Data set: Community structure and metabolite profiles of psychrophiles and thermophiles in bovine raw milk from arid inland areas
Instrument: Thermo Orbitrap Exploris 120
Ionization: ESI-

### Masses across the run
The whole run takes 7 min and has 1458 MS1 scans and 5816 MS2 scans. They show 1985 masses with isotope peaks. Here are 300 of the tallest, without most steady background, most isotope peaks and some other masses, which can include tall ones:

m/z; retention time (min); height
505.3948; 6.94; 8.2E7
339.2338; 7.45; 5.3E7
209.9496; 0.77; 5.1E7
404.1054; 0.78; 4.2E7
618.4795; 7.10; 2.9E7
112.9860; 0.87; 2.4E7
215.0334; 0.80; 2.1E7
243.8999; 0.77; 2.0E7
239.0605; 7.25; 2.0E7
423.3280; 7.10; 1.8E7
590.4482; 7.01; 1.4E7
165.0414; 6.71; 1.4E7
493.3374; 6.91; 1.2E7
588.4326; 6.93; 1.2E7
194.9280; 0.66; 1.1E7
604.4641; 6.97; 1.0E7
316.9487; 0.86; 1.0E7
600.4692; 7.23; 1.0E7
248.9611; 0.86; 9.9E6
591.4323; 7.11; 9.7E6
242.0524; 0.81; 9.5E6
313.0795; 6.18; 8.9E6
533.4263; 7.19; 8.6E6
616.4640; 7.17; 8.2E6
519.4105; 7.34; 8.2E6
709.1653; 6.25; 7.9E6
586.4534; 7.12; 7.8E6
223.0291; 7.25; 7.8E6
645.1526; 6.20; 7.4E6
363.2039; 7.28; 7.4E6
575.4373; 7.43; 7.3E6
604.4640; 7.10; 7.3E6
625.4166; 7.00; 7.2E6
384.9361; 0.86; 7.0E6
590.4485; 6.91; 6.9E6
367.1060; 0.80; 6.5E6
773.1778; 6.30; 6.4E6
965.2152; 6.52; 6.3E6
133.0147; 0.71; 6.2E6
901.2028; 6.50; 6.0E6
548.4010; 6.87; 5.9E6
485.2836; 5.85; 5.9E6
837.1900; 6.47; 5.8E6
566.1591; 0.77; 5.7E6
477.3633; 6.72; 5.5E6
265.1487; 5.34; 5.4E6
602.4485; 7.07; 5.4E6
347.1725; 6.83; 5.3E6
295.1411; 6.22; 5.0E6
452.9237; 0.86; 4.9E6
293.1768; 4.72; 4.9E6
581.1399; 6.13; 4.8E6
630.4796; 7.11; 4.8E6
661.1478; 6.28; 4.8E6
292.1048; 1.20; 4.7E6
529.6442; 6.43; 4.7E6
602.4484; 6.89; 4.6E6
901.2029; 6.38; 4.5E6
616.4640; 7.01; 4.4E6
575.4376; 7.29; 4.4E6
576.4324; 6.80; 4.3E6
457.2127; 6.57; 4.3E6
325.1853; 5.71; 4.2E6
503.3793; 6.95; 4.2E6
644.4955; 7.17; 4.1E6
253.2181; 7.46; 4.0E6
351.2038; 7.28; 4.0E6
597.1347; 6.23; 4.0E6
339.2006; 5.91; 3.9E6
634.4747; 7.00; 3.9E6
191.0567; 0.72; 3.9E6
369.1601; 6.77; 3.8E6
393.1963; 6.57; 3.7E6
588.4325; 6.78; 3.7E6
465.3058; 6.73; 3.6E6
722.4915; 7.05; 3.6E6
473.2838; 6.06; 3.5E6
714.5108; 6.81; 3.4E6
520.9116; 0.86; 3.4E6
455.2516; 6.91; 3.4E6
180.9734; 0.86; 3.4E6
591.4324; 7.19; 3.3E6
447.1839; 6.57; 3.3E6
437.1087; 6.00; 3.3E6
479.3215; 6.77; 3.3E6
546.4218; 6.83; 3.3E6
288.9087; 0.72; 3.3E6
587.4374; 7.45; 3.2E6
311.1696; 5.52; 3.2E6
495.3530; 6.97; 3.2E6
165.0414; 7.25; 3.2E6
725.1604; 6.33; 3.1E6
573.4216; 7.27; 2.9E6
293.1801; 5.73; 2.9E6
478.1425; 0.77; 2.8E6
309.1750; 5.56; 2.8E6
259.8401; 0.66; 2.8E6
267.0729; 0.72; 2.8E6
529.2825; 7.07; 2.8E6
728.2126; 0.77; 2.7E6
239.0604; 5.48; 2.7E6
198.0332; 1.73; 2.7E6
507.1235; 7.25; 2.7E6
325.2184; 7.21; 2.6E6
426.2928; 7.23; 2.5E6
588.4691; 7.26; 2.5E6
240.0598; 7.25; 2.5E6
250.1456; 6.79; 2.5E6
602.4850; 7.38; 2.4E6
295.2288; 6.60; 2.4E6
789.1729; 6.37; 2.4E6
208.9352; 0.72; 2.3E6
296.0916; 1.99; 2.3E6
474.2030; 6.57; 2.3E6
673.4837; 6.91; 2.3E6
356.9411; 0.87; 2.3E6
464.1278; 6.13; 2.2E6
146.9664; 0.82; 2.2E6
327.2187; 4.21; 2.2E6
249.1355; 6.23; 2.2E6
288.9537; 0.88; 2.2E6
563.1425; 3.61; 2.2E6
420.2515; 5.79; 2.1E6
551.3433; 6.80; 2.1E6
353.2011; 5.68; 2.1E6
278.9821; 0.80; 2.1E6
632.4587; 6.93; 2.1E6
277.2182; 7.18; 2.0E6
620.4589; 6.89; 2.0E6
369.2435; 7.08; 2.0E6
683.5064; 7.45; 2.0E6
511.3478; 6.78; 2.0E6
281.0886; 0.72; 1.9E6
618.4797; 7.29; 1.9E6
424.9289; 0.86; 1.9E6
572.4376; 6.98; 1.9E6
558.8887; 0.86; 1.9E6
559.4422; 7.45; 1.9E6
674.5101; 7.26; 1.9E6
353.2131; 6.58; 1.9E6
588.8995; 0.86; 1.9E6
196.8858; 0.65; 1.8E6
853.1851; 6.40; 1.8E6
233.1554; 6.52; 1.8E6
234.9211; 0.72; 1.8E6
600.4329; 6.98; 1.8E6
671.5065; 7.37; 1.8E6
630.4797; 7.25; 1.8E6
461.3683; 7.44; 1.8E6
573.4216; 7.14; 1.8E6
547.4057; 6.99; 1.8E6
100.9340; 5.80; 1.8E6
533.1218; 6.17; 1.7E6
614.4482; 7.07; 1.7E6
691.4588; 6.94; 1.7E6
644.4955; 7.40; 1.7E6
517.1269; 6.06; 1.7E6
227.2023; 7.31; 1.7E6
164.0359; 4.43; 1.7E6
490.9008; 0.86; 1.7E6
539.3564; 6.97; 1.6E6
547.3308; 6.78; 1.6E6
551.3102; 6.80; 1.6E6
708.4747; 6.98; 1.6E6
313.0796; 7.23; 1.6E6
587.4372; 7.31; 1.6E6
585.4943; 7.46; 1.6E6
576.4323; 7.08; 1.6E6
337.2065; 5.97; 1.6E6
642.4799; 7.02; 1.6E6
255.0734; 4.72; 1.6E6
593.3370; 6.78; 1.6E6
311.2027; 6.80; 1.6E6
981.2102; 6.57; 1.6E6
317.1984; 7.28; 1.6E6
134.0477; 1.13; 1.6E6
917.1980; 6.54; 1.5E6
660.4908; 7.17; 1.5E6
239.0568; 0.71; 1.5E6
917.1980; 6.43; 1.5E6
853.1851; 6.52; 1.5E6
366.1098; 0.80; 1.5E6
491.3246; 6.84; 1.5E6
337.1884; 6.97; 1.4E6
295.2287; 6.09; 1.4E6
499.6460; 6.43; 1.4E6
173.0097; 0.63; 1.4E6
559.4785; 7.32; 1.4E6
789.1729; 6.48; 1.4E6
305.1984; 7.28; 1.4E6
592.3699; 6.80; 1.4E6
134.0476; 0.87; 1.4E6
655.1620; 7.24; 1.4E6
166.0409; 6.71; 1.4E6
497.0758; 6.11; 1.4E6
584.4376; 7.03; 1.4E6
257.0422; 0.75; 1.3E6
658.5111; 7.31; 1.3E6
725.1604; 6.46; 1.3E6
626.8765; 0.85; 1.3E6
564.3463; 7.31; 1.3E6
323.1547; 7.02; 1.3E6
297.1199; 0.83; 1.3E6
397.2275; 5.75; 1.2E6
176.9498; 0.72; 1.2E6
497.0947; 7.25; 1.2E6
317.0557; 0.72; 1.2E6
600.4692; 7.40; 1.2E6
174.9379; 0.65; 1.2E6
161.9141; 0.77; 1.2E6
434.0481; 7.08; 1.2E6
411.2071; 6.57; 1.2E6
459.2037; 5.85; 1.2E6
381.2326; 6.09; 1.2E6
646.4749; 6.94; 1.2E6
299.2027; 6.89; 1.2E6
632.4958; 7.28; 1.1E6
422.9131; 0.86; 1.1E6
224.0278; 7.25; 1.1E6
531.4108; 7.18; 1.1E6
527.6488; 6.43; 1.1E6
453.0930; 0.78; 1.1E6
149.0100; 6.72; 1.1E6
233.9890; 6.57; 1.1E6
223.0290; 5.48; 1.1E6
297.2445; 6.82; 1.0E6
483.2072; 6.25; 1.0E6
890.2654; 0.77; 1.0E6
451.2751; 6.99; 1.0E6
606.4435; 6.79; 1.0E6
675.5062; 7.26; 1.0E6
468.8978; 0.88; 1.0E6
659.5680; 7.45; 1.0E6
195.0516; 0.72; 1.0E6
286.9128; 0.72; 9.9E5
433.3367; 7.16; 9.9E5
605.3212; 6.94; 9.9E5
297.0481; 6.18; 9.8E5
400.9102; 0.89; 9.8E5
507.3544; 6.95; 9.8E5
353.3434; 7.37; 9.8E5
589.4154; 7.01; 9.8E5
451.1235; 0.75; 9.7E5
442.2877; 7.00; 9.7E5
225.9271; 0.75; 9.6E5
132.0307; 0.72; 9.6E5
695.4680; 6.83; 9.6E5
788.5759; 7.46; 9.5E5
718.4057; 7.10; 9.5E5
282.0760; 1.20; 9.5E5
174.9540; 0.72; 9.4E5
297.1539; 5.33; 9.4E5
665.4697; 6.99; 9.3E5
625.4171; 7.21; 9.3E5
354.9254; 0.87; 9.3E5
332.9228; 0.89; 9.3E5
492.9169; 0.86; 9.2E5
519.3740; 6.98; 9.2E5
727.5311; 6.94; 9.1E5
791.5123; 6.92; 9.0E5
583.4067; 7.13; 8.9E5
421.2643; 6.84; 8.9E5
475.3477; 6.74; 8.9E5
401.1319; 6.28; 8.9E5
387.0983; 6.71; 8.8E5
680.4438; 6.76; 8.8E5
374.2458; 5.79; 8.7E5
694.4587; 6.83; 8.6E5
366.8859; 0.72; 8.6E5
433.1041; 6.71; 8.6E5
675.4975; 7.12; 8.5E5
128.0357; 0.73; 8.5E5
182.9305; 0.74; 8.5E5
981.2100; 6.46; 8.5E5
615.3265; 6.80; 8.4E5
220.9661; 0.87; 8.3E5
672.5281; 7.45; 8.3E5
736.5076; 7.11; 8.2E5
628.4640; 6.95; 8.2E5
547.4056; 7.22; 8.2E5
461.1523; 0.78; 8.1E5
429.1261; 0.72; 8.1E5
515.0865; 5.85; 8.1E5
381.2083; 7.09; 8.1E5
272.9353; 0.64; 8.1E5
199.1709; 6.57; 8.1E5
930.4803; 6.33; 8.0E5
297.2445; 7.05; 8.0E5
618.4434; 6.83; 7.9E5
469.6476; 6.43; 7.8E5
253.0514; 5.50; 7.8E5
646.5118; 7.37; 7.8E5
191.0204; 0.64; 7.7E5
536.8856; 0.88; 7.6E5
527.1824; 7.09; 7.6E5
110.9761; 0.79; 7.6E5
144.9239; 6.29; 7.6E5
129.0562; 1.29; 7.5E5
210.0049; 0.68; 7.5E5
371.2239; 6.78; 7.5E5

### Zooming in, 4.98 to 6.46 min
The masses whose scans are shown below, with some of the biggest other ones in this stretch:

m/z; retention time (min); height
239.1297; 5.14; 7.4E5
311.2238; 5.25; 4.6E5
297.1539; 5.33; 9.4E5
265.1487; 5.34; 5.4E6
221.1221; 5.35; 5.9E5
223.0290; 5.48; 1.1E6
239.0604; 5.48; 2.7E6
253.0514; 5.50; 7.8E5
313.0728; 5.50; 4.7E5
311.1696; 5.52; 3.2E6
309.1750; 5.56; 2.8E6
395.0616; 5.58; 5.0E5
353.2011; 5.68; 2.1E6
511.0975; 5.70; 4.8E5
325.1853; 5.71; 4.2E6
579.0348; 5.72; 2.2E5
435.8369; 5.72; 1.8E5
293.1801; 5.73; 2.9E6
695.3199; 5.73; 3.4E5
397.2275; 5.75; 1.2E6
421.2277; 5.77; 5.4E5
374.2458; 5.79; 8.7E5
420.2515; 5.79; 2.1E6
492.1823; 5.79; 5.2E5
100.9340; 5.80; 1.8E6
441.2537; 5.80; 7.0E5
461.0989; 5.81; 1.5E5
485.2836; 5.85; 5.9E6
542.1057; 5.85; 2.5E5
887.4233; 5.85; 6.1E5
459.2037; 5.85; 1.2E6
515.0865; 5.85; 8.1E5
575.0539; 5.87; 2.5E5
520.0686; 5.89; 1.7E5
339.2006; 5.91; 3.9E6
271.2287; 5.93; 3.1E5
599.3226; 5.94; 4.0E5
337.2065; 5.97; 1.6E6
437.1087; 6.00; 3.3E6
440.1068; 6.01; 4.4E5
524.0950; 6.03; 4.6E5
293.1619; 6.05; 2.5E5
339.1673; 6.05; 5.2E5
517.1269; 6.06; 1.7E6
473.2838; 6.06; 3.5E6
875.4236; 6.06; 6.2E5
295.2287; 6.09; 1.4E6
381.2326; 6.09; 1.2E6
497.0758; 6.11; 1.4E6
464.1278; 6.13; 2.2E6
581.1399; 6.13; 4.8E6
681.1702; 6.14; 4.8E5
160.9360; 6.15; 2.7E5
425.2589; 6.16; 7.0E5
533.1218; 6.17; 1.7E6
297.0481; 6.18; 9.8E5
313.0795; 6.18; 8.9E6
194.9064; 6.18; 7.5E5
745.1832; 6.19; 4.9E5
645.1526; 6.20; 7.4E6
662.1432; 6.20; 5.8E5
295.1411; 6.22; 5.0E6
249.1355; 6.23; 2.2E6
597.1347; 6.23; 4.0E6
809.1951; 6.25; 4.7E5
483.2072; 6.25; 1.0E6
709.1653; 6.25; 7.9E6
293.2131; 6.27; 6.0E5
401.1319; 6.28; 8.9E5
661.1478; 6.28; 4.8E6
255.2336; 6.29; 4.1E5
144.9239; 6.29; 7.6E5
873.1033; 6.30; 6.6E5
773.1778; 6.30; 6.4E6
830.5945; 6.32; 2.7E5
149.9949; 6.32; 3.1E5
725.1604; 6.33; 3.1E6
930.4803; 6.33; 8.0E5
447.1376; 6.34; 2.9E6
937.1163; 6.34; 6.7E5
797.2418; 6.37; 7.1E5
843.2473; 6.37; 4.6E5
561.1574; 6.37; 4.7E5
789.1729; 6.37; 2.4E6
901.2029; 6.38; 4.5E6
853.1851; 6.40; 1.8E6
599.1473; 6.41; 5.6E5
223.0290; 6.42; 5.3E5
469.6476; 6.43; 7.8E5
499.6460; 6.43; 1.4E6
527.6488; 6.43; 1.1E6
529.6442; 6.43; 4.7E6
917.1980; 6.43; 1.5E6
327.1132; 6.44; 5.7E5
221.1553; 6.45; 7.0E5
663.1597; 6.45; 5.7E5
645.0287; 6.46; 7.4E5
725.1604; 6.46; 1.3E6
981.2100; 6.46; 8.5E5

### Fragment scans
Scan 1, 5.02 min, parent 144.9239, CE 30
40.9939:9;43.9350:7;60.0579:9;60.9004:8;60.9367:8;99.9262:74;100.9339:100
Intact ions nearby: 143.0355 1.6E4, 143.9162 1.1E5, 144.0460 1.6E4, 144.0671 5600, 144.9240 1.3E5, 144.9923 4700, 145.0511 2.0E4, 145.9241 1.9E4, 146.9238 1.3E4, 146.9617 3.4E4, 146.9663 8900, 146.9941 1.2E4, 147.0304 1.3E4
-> Likely inorganic or metal-containing ion. A better scan would help confirm this. (p = 0.78)

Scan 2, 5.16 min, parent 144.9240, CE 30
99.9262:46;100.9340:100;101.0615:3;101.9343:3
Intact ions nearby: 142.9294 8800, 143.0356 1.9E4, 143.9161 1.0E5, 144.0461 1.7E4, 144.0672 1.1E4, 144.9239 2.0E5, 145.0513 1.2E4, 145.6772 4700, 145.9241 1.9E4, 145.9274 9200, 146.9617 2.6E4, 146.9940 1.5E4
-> Likely inorganic or metal-containing ion. (p = 0.80)

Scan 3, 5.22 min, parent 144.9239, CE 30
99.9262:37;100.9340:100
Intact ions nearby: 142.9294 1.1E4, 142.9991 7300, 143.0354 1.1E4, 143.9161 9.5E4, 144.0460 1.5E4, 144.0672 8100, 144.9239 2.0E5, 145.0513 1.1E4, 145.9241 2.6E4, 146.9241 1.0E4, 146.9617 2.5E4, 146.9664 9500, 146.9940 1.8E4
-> Likely inorganic or metal-containing ion. (p = 0.80)

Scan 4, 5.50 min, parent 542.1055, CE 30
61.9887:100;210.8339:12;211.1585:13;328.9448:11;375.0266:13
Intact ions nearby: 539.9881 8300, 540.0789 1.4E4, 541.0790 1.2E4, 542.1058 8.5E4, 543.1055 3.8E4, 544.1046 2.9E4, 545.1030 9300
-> Unknown.

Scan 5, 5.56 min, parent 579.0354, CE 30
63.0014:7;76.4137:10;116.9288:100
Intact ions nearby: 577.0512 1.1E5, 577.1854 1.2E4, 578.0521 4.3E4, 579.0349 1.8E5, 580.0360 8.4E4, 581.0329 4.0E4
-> Likely inorganic or metal-containing ion. A better scan would help confirm this. (p = 0.78)

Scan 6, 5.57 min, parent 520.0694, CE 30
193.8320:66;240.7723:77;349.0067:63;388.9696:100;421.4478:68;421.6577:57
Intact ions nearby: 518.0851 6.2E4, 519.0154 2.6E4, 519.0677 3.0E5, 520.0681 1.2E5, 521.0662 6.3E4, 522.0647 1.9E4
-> Likely inorganic or metal-containing ion. (p = 0.65)

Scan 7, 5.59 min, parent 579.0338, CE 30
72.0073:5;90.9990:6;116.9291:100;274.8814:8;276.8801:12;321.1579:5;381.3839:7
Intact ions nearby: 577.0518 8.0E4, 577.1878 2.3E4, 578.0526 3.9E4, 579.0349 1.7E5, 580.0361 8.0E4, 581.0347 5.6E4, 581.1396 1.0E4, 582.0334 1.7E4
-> Likely inorganic or metal-containing ion. (p = 0.80)

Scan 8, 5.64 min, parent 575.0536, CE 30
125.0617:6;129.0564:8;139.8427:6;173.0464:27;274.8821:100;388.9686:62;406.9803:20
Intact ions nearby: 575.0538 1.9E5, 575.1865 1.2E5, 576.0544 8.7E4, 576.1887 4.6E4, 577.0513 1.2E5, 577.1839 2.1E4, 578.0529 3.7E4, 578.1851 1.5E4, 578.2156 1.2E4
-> Likely inorganic or metal-containing ion. (p = 0.80)

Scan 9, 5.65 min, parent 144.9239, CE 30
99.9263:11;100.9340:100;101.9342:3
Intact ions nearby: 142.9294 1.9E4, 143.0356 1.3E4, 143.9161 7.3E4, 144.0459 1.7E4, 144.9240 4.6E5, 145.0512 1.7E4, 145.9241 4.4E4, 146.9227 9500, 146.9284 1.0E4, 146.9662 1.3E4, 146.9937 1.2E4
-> Likely inorganic or metal-containing ion. A better scan would help confirm this. (p = 0.78)

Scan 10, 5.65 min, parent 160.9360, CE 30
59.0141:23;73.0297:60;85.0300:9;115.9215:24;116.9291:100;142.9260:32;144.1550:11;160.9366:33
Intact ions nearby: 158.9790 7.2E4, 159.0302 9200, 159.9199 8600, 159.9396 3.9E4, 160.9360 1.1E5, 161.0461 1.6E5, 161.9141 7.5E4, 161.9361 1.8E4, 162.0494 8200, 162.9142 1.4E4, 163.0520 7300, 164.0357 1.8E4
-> Likely inorganic or metal-containing ion. (p = 0.80) The spectrum may be mixed.

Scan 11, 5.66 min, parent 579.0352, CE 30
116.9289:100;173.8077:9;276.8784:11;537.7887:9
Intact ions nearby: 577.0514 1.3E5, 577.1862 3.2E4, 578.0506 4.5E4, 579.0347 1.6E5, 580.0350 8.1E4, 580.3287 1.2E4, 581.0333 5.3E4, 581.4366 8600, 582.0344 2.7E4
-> Likely inorganic or metal-containing ion. (p = 0.65)

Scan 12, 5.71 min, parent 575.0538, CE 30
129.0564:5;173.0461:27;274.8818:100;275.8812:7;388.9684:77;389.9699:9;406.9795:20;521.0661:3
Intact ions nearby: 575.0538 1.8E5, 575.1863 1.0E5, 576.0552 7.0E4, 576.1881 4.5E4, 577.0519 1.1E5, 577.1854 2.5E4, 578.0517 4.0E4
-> Likely inorganic or metal-containing ion. (p = 0.80)

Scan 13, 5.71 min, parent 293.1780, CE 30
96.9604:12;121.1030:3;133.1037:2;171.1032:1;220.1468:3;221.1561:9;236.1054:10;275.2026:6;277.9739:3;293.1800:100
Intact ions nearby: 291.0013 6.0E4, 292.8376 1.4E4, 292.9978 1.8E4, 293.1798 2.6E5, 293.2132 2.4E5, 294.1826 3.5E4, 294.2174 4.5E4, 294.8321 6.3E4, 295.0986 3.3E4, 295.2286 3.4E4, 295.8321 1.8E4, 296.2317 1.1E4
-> Unassigned. The spectrum may be mixed.

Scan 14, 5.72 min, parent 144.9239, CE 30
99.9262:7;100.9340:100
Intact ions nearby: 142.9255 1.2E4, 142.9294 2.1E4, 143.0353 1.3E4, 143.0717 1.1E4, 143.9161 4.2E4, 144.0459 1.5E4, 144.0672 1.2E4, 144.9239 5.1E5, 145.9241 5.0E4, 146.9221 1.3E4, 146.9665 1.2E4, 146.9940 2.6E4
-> Likely inorganic or metal-containing ion. A better scan would help confirm this. (p = 0.78)

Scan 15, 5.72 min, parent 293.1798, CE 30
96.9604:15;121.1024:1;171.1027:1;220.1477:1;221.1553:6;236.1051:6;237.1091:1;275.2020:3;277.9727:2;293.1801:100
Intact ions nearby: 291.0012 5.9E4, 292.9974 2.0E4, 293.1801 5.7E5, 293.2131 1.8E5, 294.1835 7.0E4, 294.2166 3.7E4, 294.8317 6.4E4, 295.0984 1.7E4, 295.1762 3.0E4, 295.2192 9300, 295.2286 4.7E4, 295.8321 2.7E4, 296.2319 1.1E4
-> Likely formula C14H30O4S ([M-H]-, ion C14H29O4S-). (p = 0.92). Likely class: Organic sulfuric acids and derivatives. A better scan would help confirm this.
Fragment ions: 96.9604: HO4S-; 121.1024: C9H13-; 171.1027: C9H15O3-; 221.1553: C14H21O2-; 293.1801: C14H29O4S- (precursor)

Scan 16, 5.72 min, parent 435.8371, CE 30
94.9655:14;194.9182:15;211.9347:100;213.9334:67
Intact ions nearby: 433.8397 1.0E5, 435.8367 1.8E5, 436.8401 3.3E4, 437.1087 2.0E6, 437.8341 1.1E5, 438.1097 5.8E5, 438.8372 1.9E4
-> Likely inorganic or metal-containing ion. (p = 0.65)

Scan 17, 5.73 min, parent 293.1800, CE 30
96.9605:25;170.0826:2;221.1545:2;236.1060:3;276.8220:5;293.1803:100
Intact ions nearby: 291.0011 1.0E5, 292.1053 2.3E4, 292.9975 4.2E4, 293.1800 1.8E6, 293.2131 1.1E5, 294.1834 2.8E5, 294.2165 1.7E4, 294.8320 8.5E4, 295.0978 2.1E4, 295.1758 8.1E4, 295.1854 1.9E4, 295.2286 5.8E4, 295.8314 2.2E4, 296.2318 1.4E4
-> Tentatively Myristyl sulfate, CCCCCCCCCCCCCCOS(=O)(=O)O or a related isomer (C14H30O4S, [M-H]-). (p = 0.52). Likely class: Organic sulfuric acids and derivatives.
Fragment ions: 96.9605: HO4S-; 221.1545: C14H21O2-; 293.1803: C14H29O4S- (precursor)

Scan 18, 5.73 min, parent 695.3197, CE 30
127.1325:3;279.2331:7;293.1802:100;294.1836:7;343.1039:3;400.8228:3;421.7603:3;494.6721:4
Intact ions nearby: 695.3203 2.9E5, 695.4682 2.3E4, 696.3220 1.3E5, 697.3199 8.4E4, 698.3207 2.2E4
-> Ranked ion formulas (unconfirmed): C37H47N2O11- 0.11.

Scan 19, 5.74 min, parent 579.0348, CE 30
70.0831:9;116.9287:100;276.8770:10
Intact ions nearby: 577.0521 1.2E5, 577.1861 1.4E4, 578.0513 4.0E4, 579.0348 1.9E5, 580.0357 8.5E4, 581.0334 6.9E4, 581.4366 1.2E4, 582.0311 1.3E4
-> Likely inorganic or metal-containing ion. A better scan would help confirm this. (p = 0.78)

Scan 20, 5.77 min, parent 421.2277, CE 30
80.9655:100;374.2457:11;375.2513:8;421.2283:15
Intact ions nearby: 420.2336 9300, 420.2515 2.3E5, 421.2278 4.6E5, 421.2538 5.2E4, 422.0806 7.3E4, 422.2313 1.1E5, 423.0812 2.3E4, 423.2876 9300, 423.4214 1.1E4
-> Likely formula C20H38O7S ([M-H]-, ion C20H37O7S-). (p = 0.99). Likely class: Fatty Acyls.
Fragment ions: 80.9655: HO3S-; 421.2283: C20H37O7S- (precursor)

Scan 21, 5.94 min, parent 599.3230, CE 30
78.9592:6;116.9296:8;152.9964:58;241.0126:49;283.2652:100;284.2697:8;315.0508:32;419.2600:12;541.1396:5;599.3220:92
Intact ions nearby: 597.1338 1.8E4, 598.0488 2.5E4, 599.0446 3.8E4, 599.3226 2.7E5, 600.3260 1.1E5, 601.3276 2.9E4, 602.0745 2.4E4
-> Level 3: LPI 18:0 | C27H53O12P | [M-H]-.
Fragment ions: 78.9592: O3P-; 152.9964: C3H6O5P-; 241.0126: C6H10O8P-; 283.2652: C18H35O2-; 419.2600: C21H40O6P-; 599.3220: C27H52O12P- (precursor)

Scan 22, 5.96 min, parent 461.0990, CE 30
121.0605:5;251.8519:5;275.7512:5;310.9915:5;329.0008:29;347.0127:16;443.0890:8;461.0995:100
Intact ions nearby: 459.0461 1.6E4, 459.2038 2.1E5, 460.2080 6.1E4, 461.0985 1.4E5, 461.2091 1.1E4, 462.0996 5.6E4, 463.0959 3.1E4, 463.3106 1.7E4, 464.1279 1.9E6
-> Losses from the precursor: H2O to 443.0890.

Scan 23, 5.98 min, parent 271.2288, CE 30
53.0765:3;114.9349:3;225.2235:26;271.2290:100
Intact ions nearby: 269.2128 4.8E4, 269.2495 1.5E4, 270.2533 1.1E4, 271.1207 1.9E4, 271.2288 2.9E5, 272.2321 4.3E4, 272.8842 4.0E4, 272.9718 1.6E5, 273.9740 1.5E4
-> The ion is C16H31O3-. (p = 1.00). Likely class: Fatty Acyls.
Fragment ions: 225.2235: C15H29O- loss of CH2O2; 271.2290: C16H31O3- (precursor)

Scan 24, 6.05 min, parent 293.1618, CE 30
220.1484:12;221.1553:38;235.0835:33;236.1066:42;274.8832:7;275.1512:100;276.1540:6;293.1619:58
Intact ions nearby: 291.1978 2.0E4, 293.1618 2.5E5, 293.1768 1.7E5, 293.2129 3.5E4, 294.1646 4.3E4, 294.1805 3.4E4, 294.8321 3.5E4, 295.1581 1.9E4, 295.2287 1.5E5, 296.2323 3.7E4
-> Losses from the precursor: H2O to 275.1512. Ranked ion formulas (unconfirmed): C14H21N4O3- 0.23.

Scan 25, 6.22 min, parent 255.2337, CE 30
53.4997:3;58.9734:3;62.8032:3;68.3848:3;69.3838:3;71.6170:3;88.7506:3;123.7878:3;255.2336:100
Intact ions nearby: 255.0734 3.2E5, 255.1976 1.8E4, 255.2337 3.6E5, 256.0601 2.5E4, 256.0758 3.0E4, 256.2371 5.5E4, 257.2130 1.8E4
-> Ion formula probably C16H31O2-. A better scan would help confirm this.

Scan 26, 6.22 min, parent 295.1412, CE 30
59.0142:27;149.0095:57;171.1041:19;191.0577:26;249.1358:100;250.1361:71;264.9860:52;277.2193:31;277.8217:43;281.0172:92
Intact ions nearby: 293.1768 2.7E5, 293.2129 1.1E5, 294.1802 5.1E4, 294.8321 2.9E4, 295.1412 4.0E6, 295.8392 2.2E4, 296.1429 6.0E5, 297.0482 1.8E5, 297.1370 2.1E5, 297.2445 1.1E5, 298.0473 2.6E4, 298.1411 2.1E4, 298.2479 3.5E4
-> Ion formula probably C12H23O8-. A better scan would help confirm this.

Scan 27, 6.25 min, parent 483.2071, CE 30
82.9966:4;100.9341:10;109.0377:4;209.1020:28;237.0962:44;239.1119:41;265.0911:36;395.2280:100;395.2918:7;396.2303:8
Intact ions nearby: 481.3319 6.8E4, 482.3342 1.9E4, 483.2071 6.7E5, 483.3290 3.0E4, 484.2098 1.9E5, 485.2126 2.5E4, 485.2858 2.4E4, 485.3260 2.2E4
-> Ranked ion formulas (unconfirmed): C24H35O8S- 0.59. The first would be C24H36O8S as [M-H]-. Assuming C24H35O8S-: assigned product ions: 395.2280 C22H35O4S-, 265.0911 C14H17O3S-, 239.1119 C13H19O2S-, 237.0962 C13H17O2S-, 209.1020 C12H17OS-, 82.9966 C4H3S-.

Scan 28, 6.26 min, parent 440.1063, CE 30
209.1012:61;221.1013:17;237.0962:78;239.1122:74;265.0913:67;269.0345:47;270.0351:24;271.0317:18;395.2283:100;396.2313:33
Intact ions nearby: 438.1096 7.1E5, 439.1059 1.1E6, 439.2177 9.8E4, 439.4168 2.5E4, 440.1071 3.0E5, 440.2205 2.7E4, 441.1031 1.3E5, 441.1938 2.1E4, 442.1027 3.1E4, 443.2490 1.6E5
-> Unassigned.

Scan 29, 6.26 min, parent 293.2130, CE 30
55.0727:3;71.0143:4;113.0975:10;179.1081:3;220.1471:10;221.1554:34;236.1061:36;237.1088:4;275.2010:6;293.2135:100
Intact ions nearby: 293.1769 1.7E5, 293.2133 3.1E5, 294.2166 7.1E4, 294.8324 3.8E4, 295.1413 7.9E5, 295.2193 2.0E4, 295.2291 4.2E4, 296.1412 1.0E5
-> Likely formula C18H30O3 ([M-H]-, ion C18H29O3-). (p = 0.97).
Fragment ions: 71.0143: C3H3O2-; 113.0975: C7H13O-; 179.1081: C11H15O2-; 220.1471: C14H20O2-•; 221.1554: C14H21O2- loss of C4H8O; 293.2135: C18H29O3- (precursor)

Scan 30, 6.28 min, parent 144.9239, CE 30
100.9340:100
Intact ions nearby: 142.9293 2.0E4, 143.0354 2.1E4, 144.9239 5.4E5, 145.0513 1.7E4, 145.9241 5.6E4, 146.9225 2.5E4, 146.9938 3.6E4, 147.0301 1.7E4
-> Likely inorganic or metal-containing ion. A better scan would help confirm this. (p = 0.78)

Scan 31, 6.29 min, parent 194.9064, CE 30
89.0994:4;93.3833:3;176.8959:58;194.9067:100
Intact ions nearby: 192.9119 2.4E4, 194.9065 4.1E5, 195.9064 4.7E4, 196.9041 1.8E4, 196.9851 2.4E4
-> Likely inorganic or metal-containing ion. A better scan would help confirm this. (p = 0.78)

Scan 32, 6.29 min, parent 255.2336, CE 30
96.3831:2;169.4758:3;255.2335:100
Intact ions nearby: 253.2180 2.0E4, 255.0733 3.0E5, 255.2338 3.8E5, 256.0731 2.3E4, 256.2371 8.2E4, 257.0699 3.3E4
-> The ion is C16H31O2-. A better scan would help confirm this.

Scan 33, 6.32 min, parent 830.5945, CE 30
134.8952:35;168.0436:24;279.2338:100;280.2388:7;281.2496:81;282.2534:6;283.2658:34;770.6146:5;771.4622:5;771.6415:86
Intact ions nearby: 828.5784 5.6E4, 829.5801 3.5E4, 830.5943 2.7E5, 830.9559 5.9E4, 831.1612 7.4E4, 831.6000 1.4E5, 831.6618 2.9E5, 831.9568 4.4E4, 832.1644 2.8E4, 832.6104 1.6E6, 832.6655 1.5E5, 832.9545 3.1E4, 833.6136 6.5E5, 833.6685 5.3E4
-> Likely formula C44H84NO8P ([M+HCOO]-, ion C45H85NO10P-). (p = 0.96). Likely class: Glycerophospholipids.
Fragment ions: 168.0436: C4H11NO4P-; 279.2338: C18H31O2-; 281.2496: C18H33O2-; 283.2658: C18H35O2-

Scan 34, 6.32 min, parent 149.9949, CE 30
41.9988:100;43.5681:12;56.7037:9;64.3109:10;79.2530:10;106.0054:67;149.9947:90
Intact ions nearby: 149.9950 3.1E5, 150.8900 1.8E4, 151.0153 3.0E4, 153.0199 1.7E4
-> Likely formula C5HN3O3 ([M-H]-, ion C5N3O3-).

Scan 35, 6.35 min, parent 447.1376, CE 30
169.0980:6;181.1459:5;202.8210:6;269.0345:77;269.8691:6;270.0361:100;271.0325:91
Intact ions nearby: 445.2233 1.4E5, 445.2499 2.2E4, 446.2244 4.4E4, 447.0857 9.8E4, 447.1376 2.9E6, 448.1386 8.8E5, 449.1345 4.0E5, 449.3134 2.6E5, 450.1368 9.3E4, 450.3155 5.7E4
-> Ranked ion formulas (unconfirmed): C16H23N4O11- 0.18.

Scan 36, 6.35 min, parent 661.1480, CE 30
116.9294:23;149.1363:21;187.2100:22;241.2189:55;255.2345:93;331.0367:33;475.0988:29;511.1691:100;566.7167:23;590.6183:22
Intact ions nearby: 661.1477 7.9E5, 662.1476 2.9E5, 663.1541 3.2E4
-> Ranked ion formulas (unconfirmed): C27H35O15P2- 0.69. The first would be C27H36O15P2 as [M-H]-. Assuming C27H35O15P2-: assigned product ions: 331.0367 C9H17O9P2-, 241.2189 C15H29O2-.

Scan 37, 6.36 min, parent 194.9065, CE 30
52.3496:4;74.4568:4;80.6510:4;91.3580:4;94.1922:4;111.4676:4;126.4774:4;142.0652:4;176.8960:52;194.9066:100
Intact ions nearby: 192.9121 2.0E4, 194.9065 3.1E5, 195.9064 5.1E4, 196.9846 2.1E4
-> Likely inorganic or metal-containing ion. A better scan would help confirm this. (p = 0.78)

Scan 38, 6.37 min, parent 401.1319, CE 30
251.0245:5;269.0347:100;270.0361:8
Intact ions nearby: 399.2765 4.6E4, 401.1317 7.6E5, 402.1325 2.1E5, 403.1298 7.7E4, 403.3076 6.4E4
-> Ranked ion formulas (unconfirmed): C17H26N2O5PS- 0.81. The first would be C17H27N2O5PS as [M-H]-. Assuming C17H26N2O5PS-: assigned product ions: 269.0347 C10H10N2O5P-, 251.0245 C10H8N2O4P-.

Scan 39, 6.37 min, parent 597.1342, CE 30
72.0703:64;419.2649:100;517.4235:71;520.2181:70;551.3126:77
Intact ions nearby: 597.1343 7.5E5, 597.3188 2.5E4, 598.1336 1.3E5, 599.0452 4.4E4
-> The ion is C34H26ClO8-. This ion alone may not settle the call. Much of the strong signal is not assigned to this ion.

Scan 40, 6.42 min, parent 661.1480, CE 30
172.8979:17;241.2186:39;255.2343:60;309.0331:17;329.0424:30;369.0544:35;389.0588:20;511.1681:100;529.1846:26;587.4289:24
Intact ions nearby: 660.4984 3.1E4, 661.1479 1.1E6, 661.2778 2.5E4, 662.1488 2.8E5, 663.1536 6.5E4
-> Ranked ion formulas (unconfirmed): C17H34N4O21P- 0.12.

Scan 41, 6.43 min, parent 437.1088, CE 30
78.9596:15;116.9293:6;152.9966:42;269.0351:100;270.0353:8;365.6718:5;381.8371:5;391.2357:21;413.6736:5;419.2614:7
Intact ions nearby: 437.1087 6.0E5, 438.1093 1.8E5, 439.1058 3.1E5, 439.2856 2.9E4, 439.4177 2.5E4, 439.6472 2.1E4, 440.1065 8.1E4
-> Ranked ion formulas (unconfirmed): C14H22N4O10P- 0.10.

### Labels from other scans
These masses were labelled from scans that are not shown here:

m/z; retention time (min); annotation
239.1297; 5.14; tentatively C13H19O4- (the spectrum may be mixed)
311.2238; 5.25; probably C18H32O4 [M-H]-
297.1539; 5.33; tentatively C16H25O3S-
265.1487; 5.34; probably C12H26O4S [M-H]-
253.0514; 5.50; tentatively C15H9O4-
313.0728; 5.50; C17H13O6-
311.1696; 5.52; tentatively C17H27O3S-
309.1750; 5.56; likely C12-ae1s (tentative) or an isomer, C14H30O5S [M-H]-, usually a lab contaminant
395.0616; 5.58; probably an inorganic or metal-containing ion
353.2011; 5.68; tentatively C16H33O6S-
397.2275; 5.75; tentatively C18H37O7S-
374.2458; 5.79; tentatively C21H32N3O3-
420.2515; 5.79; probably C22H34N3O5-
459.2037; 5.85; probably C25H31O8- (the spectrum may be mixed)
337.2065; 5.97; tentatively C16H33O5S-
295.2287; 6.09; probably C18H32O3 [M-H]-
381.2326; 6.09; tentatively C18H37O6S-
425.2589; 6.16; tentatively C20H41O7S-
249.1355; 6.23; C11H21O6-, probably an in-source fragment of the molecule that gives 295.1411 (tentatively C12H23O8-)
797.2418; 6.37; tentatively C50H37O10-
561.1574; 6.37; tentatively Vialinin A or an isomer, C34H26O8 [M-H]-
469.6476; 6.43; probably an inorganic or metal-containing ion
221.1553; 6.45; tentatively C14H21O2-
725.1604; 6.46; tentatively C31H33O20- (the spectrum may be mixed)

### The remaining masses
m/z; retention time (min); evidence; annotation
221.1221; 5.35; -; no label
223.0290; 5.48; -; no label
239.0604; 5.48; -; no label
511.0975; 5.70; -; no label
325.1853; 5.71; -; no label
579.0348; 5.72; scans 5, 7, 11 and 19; probably an inorganic or metal-containing ion
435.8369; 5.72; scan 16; probably an inorganic or metal-containing ion
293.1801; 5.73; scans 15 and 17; tentatively Myristyl sulfate or an isomer, C14H30O4S [M-H]-, usually a lab contaminant
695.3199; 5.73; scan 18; no label
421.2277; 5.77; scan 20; probably C20H38O7S [M-H]-
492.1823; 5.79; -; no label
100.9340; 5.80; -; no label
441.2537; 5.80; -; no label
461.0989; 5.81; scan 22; no label
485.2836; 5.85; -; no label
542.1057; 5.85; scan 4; no label
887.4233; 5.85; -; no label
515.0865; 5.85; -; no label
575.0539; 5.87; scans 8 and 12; probably an inorganic or metal-containing ion
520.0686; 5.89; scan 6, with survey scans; probably an isotope peak of 519.0675
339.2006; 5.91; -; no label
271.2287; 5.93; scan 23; C16H31O3-
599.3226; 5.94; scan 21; LPI 18:0, C27H53O12P [M-H]-
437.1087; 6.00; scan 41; no label
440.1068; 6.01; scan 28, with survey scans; probably an isotope peak of 437.1087
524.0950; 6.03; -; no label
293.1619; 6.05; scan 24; no label
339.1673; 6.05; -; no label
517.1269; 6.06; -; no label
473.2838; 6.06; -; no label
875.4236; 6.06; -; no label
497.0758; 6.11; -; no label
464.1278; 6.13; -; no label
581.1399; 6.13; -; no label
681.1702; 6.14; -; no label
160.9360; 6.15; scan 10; probably an inorganic or metal-containing ion
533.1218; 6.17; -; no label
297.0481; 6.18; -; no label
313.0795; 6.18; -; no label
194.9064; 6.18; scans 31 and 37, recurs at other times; probably an inorganic or metal-containing ion (perhaps background, or a peak's tail)
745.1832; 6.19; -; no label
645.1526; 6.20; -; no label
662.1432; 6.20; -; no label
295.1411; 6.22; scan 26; tentatively C12H23O8-
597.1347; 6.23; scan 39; probably C34H26ClO8- (the spectrum may be mixed)
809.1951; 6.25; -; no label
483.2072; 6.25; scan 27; no label
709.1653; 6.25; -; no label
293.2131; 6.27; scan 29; probably C18H30O3 [M-H]-
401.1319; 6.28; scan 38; no label
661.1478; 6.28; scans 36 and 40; no label
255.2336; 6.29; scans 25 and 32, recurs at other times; tentatively C16H31O2- (perhaps background, or a peak's tail)
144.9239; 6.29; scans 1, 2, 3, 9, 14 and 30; probably an inorganic or metal-containing ion
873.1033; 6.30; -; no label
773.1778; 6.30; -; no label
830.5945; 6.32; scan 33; probably C44H84NO8P [M+HCOO]-
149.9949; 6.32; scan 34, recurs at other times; probably C5HN3O3 [M-H]- (perhaps background, or a peak's tail)
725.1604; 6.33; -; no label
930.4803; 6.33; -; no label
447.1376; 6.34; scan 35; no label
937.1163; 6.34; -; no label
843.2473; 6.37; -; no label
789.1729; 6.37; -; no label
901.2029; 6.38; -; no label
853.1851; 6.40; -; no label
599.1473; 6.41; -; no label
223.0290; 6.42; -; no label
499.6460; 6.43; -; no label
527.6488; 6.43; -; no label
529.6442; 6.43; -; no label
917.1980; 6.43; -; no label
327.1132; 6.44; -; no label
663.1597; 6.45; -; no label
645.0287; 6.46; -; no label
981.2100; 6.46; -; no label